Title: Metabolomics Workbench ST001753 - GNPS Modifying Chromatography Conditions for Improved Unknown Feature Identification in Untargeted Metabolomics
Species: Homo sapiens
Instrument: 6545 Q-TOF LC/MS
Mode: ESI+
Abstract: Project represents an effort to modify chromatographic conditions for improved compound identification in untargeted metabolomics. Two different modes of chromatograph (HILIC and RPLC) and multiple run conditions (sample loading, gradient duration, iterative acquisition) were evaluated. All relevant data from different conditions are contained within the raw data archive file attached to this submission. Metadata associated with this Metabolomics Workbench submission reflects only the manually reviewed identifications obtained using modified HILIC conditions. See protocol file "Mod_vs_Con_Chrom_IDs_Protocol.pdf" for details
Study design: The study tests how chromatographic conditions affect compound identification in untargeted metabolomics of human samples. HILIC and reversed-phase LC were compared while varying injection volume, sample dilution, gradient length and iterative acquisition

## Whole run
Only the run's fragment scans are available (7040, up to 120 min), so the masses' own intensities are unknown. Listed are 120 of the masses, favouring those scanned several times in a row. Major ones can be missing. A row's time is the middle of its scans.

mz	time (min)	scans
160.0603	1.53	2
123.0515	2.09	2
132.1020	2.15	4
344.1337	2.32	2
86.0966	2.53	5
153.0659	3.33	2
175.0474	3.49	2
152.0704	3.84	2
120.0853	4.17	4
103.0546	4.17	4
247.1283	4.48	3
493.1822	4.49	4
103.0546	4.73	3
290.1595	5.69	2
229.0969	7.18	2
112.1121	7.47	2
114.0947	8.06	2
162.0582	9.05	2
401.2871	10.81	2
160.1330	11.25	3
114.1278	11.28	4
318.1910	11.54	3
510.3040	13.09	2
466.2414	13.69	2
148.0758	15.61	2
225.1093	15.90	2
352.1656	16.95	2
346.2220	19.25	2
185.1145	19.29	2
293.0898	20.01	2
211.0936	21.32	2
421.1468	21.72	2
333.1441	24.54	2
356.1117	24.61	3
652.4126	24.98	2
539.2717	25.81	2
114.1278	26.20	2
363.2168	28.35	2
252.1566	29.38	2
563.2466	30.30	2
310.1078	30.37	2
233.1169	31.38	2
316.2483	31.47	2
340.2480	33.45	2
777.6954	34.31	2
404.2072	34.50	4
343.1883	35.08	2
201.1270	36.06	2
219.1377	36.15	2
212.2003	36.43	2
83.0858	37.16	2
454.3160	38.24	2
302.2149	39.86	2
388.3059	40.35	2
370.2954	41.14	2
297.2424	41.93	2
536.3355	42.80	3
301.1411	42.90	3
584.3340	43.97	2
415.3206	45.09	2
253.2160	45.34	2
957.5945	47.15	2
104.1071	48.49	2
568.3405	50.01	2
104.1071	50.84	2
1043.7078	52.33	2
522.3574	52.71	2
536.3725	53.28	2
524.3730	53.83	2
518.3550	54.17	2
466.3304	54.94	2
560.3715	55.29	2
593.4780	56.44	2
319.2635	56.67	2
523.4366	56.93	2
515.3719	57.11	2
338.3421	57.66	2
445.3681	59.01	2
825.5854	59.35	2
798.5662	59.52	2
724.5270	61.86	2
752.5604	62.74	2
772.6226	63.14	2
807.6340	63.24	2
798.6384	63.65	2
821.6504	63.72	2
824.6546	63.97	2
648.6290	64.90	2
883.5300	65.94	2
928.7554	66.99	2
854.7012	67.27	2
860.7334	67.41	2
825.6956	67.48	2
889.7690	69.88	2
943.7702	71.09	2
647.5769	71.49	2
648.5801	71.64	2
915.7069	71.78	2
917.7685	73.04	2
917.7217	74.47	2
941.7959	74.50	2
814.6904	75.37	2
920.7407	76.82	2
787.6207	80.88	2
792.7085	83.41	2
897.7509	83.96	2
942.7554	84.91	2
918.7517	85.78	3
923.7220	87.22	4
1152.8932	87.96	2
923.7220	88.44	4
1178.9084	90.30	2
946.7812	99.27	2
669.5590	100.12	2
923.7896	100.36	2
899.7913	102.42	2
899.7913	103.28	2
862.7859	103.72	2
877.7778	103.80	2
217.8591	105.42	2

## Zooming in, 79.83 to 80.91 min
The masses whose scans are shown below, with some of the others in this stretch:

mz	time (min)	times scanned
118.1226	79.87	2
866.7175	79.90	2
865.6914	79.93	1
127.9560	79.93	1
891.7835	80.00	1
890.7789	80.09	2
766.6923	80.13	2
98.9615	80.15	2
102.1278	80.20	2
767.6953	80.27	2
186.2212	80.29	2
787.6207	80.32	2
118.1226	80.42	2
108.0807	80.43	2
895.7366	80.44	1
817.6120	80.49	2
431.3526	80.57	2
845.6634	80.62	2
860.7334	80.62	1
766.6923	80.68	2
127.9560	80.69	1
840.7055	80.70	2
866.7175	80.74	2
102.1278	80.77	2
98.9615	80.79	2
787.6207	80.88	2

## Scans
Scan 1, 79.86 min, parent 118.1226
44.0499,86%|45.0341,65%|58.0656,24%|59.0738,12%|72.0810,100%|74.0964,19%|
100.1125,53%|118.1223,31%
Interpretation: Level 2: N,N-Diethylethanolamine | C6H15NO | [M+H]+ | CCN(CC)CCO Stereochemistry is not determined. Class: Organic nitrogen compounds / Organonitrogen compounds.
Peak assignments: m/z 44.0499 C2H6N+ (C4H10O lost) | m/z 45.0341 C2H5O+ (C4H11N lost) | m/z 58.0656 C3H8N+ (C3H8O lost) | m/z 72.0810 C4H10N+ (C2H6O lost) | m/z 74.0964 C4H12N+ (C2H4O lost) | m/z 100.1125 C6H14N+ (H2O lost) | m/z 118.1223 C6H16NO+ precursor

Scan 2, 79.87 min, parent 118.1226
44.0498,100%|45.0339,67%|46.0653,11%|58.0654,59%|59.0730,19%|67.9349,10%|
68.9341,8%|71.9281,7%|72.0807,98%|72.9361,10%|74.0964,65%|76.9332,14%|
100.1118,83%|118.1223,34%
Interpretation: N,N-Diethylethanolamine, C6H15NO, [M+H]+, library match (level 2). SMILES C(C)N(CC)CCO. (Organic nitrogen compounds > Organonitrogen compounds).
Peak assignments: m/z 44.0498 C2H6N+ (C4H10O lost) | m/z 45.0339 C2H5O+ (C4H11N lost) | m/z 46.0653 C2H8N+ (C4H8O lost) | m/z 58.0654 C3H8N+ (C3H8O lost) | m/z 72.0807 C4H10N+ (C2H6O lost) | m/z 74.0964 C4H12N+ (C2H4O lost) | m/z 100.1118 C6H14N+ (H2O lost) | m/z 118.1223 C6H16NO+ precursor

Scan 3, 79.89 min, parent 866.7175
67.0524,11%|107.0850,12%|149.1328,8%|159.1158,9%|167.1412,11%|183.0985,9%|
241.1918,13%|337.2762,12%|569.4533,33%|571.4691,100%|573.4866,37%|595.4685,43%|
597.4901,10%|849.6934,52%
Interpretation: By mass alone: 159.1158 C12H15+, 149.1328 C11H17+, 107.0850 C8H11+.

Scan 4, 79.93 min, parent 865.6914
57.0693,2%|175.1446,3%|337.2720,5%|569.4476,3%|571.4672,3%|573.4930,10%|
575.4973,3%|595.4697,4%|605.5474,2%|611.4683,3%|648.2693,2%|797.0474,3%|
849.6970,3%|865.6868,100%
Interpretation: By mass alone: 57.0693 C4H9+.

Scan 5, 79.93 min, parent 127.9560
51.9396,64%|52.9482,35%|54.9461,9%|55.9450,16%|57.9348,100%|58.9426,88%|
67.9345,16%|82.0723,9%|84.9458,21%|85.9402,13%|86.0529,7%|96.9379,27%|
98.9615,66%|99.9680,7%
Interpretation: Reads as inorganic or metal-containing ion. Estimated probability 0.80.

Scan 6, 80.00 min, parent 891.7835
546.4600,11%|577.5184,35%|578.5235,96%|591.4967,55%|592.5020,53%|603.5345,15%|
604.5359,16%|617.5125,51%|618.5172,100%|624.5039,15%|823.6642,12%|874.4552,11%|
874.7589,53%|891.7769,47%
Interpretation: Composition C55H104NO7+; not identified further. Estimated probability 0.92. Class: Glycerolipids. What was isolated is the M+1 isotope of that ion.

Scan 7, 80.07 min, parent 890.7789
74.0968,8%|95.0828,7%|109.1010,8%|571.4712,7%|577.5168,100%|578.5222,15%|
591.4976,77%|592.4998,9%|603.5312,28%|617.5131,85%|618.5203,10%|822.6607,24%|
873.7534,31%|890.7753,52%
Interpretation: Composition C55H104NO7+; not identified further. Estimated probability 0.97. Class: Glycerolipids.
Peak assignments: m/z 109.1010 C8H13+ | m/z 577.5168 C37H69O4+ | m/z 591.4976 C37H67O5+ | m/z 603.5312 C39H71O4+ | m/z 617.5131 C39H69O5+ | m/z 618.5203 C39H70O5+• | m/z 873.7534 C55H101O7+ (NH3 lost) | m/z 890.7753 C55H104NO7+ precursor

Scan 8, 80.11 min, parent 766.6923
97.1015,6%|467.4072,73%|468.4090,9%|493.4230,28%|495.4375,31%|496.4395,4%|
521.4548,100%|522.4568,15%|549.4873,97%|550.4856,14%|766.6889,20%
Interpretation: Lipid: TG 44:1 (C47H88O6, [M+NH4]+). Only the total of carbons and double bonds is known.
Peak assignments: m/z 97.1015 C7H13+ | m/z 467.4072 C29H55O4+ | m/z 493.4230 C31H57O4+ | m/z 495.4375 C31H59O4+ | m/z 521.4548 C33H61O4+ | m/z 549.4873 C35H65O4+ | m/z 766.6889 C47H92NO6+ precursor

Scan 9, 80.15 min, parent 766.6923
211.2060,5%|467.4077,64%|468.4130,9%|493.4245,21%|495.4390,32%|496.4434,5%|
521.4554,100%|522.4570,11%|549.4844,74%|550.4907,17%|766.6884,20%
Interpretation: [M+NH4]+ of TG 44:1, C47H88O6 (rule-based lipid annotation). Sum composition; the individual chains are not resolved.
Peak assignments: m/z 211.2060 C14H27O+ | m/z 467.4077 C29H55O4+ | m/z 493.4245 C31H57O4+ | m/z 495.4390 C31H59O4+ | m/z 521.4554 C33H61O4+ | m/z 549.4844 C35H65O4+ | m/z 766.6884 C47H92NO6+ precursor

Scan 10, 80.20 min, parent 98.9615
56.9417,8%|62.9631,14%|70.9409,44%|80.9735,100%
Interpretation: Reads as inorganic or metal-containing ion. Estimated probability 0.80.

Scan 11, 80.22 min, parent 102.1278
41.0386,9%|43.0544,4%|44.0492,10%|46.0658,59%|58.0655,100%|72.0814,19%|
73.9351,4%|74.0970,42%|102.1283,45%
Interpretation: [M+H]+ of C6H15N; a weak lead is Triethylamine, CCN(CC)CC or something close to it. Estimated probability 0.50. Class: Organonitrogen compounds.
Peak assignments: m/z 41.0386 C3H5+ | m/z 43.0544 C3H7+ (C3H9N lost) | m/z 44.0492 C2H6N+ (C4H10 lost) | m/z 46.0658 C2H8N+ (C4H8 lost) | m/z 58.0655 C3H8N+ (C3H8 lost) | m/z 72.0814 C4H10N+ (C2H6 lost) | m/z 74.0970 C4H12N+ (C2H4 lost) | m/z 102.1283 C6H16N+ precursor
Candidates for C6H15N [M+H]+, with the chance of each: 0.48 Triethylamine, CCN(CC)CC | 0.52 none of these

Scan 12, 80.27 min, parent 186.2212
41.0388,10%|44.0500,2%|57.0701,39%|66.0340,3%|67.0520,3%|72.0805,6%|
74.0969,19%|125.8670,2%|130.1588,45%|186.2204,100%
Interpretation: Putatively Tributylamine (C12H27N, [M+H]+): CCCCN(CCCC)CCCC.
Peak assignments: m/z 57.0701 C4H9+ (piece *CCCC) | m/z 72.0805 C4H10N+ (C8H18 lost) | m/z 74.0969 C4H12N+ (C8H16 lost) | m/z 130.1588 C8H20N+ (piece *N(CCCC)CCCC) | m/z 186.2204 C12H28N+ precursor

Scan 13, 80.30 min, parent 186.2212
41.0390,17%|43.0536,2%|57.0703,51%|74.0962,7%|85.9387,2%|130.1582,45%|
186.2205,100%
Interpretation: Composition C12H28N+; not identified further. Estimated probability 1.00. Class: Organonitrogen compounds.
Peak assignments: m/z 41.0390 C3H5+ | m/z 43.0536 C3H7+ (C9H21N lost) | m/z 57.0703 C4H9+ (C8H19N lost) | m/z 74.0962 C4H12N+ (C8H16 lost) | m/z 130.1582 C8H20N+ (C4H8 lost) | m/z 186.2205 C12H28N+ precursor

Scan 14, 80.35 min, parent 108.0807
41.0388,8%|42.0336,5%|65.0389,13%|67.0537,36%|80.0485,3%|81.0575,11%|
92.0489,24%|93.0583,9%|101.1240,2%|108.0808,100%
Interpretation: [M+H]+ of 2,6-Dimethylpyridine (C7H9N); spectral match. Cc1cccc(C)n1 Isomers are not excluded. Compound class: Organoheterocyclic compounds / Pyridines and derivatives.
Peak assignments: m/z 41.0388 C3H5+ (C4H5N lost) | m/z 42.0336 C2H4N+ (C5H6 lost) | m/z 65.0389 C5H5+ (C2H5N lost) | m/z 67.0537 C5H7+ (C2H3N lost) | m/z 80.0485 C5H6N+ (C2H4 lost) | m/z 92.0489 C6H6N+ (CH4 lost) | m/z 108.0808 C7H10N+ precursor

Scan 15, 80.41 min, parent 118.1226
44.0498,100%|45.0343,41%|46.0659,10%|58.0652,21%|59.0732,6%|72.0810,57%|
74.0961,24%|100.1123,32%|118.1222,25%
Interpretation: Level 2: N,N-Diethylethanolamine | C6H15NO | [M+H]+ | CCN(CC)CCO. Compound class: Organic nitrogen compounds > Organonitrogen compounds.
Peak assignments: m/z 44.0498 C2H6N+ (C4H10O lost) | m/z 45.0343 C2H5O+ (C4H11N lost) | m/z 46.0659 C2H8N+ (C4H8O lost) | m/z 58.0652 C3H8N+ (C3H8O lost) | m/z 72.0810 C4H10N+ (C2H6O lost) | m/z 74.0961 C4H12N+ (C2H4O lost) | m/z 100.1123 C6H14N+ (H2O lost) | m/z 118.1222 C6H16NO+ precursor

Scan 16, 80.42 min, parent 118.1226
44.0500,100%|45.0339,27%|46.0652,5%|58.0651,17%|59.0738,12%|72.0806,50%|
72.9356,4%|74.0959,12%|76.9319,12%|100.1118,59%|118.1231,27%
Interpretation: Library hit: N,N-Diethylethanolamine; C6H15NO; [M+H]+; CCN(CC)CCO. Regioisomers cannot be ruled out by MS2. Compound class: Organonitrogen compounds.
Peak assignments: m/z 44.0500 C2H6N+ (C4H10O lost) | m/z 45.0339 C2H5O+ (C4H11N lost) | m/z 46.0652 C2H8N+ (C4H8O lost) | m/z 58.0651 C3H8N+ (C3H8O lost) | m/z 72.0806 C4H10N+ (C2H6O lost) | m/z 74.0959 C4H12N+ (C2H4O lost) | m/z 100.1118 C6H14N+ (H2O lost) | m/z 118.1231 C6H16NO+ precursor

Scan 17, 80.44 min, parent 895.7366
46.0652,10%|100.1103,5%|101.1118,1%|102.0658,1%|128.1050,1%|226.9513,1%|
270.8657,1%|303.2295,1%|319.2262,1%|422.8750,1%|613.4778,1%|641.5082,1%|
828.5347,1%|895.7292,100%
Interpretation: By mass alone: 102.0658 C3H8N3O+, 46.0652 C2H8N+.

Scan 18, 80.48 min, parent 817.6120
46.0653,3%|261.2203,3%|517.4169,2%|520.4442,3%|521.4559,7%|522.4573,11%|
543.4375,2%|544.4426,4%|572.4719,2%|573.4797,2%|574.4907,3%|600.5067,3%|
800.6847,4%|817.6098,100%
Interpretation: By mass alone: 46.0653 C2H8N+.

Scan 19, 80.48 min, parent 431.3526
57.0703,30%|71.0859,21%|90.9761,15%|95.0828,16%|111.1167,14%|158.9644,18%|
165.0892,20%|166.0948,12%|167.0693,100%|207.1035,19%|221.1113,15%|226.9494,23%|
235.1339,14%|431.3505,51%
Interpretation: Composition C28H47O3+; not identified further.

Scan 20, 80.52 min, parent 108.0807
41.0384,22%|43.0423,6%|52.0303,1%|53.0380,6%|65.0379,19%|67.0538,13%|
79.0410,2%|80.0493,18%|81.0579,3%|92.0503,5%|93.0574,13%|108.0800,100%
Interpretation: [M+H]+ of C7H9N. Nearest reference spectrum 2,6-Dimethylpyridine, Cc1cccc(C)n1; the fit is partial, so an isomer is as likely. Compound class: Pyridines and derivatives.
Peak assignments: m/z 41.0384 C3H5+ (C4H5N lost) | m/z 65.0379 C5H5+ (C2H5N lost) | m/z 67.0538 C5H7+ (C2H3N lost) | m/z 80.0493 C5H6N+ (C2H4 lost) | m/z 92.0503 C6H6N+ (CH4 lost) | m/z 93.0574 C6H7N+• | m/z 108.0800 C7H10N+ precursor

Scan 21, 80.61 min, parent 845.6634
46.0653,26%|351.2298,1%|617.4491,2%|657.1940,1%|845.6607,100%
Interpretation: Tentative composition C53H90NaO6+. This ion alone may not settle the call.

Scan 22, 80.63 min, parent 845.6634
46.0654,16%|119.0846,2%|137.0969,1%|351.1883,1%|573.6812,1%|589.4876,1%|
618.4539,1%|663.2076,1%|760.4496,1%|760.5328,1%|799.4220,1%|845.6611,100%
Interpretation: Tentative composition C53H90NaO6+. This ion alone may not settle the call.

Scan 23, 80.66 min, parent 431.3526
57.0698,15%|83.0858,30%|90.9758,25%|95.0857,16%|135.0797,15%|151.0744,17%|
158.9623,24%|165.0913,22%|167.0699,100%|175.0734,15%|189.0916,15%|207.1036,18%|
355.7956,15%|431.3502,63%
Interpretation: Tentative composition C28H47O3+. Estimated probability 0.78.
Peak assignments: m/z 57.0698 C4H9+ | m/z 83.0858 C6H11+ | m/z 95.0857 C7H11+ | m/z 135.0797 C9H11O+ | m/z 151.0744 C9H11O2+ | m/z 165.0913 C10H13O2+ | m/z 167.0699 C9H11O3+ | m/z 431.3502 C28H47O3+ precursor
Candidates for C28H46O3 [M+H]+, with the chance of each: 0.14 CC(=CCC1=C(O)C(C)=C(C)C(=O)C1=O)CCCC(C)CCCC(C)CCCC(C)C | 0.12 CC1=C(C)C2=C(CCC(C)(CCCC(C)CCCC(C)CCCC(C)C)O2)C(=O)C1=O | 0.74 none of these

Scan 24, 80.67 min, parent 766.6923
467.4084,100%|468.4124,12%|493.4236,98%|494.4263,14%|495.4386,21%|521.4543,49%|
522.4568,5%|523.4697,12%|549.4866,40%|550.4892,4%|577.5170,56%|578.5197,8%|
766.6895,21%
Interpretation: Level 3: TG 44:1 | C47H88O6 | [M+NH4]+. Sum composition; the individual chains are not resolved.
Peak assignments: m/z 467.4084 C29H55O4+ | m/z 493.4236 C31H57O4+ | m/z 495.4386 C31H59O4+ | m/z 521.4543 C33H61O4+ | m/z 523.4697 C33H63O4+ | m/z 549.4866 C35H65O4+ | m/z 577.5170 C37H69O4+ (C10H23NO2 lost) | m/z 766.6895 C47H92NO6+ precursor

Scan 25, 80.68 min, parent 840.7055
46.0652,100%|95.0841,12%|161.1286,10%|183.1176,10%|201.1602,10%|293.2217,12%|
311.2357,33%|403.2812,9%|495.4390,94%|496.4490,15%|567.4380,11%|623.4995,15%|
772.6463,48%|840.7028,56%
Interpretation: Tentative composition C53H94NO6+. Estimated probability 0.81.
Peak assignments: m/z 311.2357 C22H31O+ | m/z 495.4390 C31H59O4+ | m/z 496.4490 C34H58NO+ | m/z 567.4380 C37H59O4+ | m/z 623.4995 C41H67O4+ | m/z 772.6463 C48H86NO6+ (C5H8 lost) | m/z 840.7028 C53H94NO6+ precursor

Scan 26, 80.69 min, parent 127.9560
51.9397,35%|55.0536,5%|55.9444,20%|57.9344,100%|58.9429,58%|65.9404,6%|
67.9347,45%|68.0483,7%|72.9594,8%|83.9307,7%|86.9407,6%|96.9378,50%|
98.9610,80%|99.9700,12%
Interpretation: Reads as inorganic or metal-containing ion. Estimated probability 0.80.

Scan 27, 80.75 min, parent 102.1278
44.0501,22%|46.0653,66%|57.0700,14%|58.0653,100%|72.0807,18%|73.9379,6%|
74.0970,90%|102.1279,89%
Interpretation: [M+H]+ of C6H15N; a weak lead is Triethylamine, CCN(CC)CC or something close to it. Estimated probability 0.50. Class: Organonitrogen compounds.
Peak assignments: m/z 44.0501 C2H6N+ (C4H10 lost) | m/z 46.0653 C2H8N+ (C4H8 lost) | m/z 57.0700 C4H9+ (C2H7N lost) | m/z 58.0653 C3H8N+ (C3H8 lost) | m/z 72.0807 C4H10N+ (C2H6 lost) | m/z 74.0970 C4H12N+ (C2H4 lost) | m/z 102.1279 C6H16N+ precursor
Candidates for C6H15N [M+H]+, with the chance of each: 0.48 Triethylamine, CCN(CC)CC | 0.52 none of these

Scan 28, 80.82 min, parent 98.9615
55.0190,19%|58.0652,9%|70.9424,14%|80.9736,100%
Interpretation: Reads as inorganic or metal-containing ion. Estimated probability 0.65.

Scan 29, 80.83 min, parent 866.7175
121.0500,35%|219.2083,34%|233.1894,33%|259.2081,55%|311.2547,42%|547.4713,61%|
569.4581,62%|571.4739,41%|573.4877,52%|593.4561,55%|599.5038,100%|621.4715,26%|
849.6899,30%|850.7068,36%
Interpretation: Losses from the precursor: NH3 to 849.6899.

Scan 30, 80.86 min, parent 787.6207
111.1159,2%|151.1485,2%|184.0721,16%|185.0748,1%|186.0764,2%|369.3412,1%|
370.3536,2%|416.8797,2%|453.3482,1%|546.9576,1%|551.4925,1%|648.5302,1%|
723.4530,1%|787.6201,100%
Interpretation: By mass alone: 151.1485 C11H19+, 111.1159 C8H15+.

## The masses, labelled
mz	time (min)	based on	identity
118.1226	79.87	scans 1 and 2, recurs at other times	putatively N,N-Diethylethanolamine, C6H15NO [M+H]+, usually a lab contaminant (perhaps background, or a peak's tail)
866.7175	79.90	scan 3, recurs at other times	unassigned (perhaps background, or a peak's tail)
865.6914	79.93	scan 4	unassigned
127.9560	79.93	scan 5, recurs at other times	probably an inorganic or metal-containing ion (perhaps background, or a peak's tail)
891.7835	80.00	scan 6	perhaps an isotope peak of C55H104NO7+
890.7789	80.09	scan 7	C55H104NO7+
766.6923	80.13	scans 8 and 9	TG 44:1, C47H88O6 [M+NH4]+
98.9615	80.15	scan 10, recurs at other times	probably an inorganic or metal-containing ion (perhaps background, or a peak's tail)
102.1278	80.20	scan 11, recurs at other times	tentatively Triethylamine or an isomer, C6H15N [M+H]+, usually a lab contaminant (perhaps background, or a peak's tail)
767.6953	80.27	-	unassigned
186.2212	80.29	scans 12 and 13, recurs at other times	putatively Tributylamine, C12H27N [M+H]+, usually a lab contaminant (perhaps background, or a peak's tail)
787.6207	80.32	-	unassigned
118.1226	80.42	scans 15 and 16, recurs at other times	putatively N,N-Diethylethanolamine, C6H15NO [M+H]+, usually a lab contaminant (perhaps background, or a peak's tail)
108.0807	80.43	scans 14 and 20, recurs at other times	putatively 2,6-Dimethylpyridine, C7H9N [M+H]+, usually a lab contaminant (perhaps background, or a peak's tail)
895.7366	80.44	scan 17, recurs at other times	unassigned (perhaps background, or a peak's tail)
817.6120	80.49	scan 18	unassigned
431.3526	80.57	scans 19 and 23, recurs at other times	probably C28H47O3+ (perhaps background, or a peak's tail)
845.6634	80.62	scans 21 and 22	tentatively C53H90NaO6+
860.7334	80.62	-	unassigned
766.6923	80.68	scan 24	TG 44:1, C47H88O6 [M+NH4]+
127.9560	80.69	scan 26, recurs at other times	probably an inorganic or metal-containing ion (perhaps background, or a peak's tail)
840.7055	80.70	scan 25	tentatively C53H94NO6+
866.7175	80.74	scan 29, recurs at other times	unassigned (perhaps background, or a peak's tail)
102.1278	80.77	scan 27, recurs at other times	tentatively Triethylamine or an isomer, C6H15N [M+H]+, usually a lab contaminant (perhaps background, or a peak's tail)
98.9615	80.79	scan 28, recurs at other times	probably an inorganic or metal-containing ion (perhaps background, or a peak's tail)
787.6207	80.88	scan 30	unassigned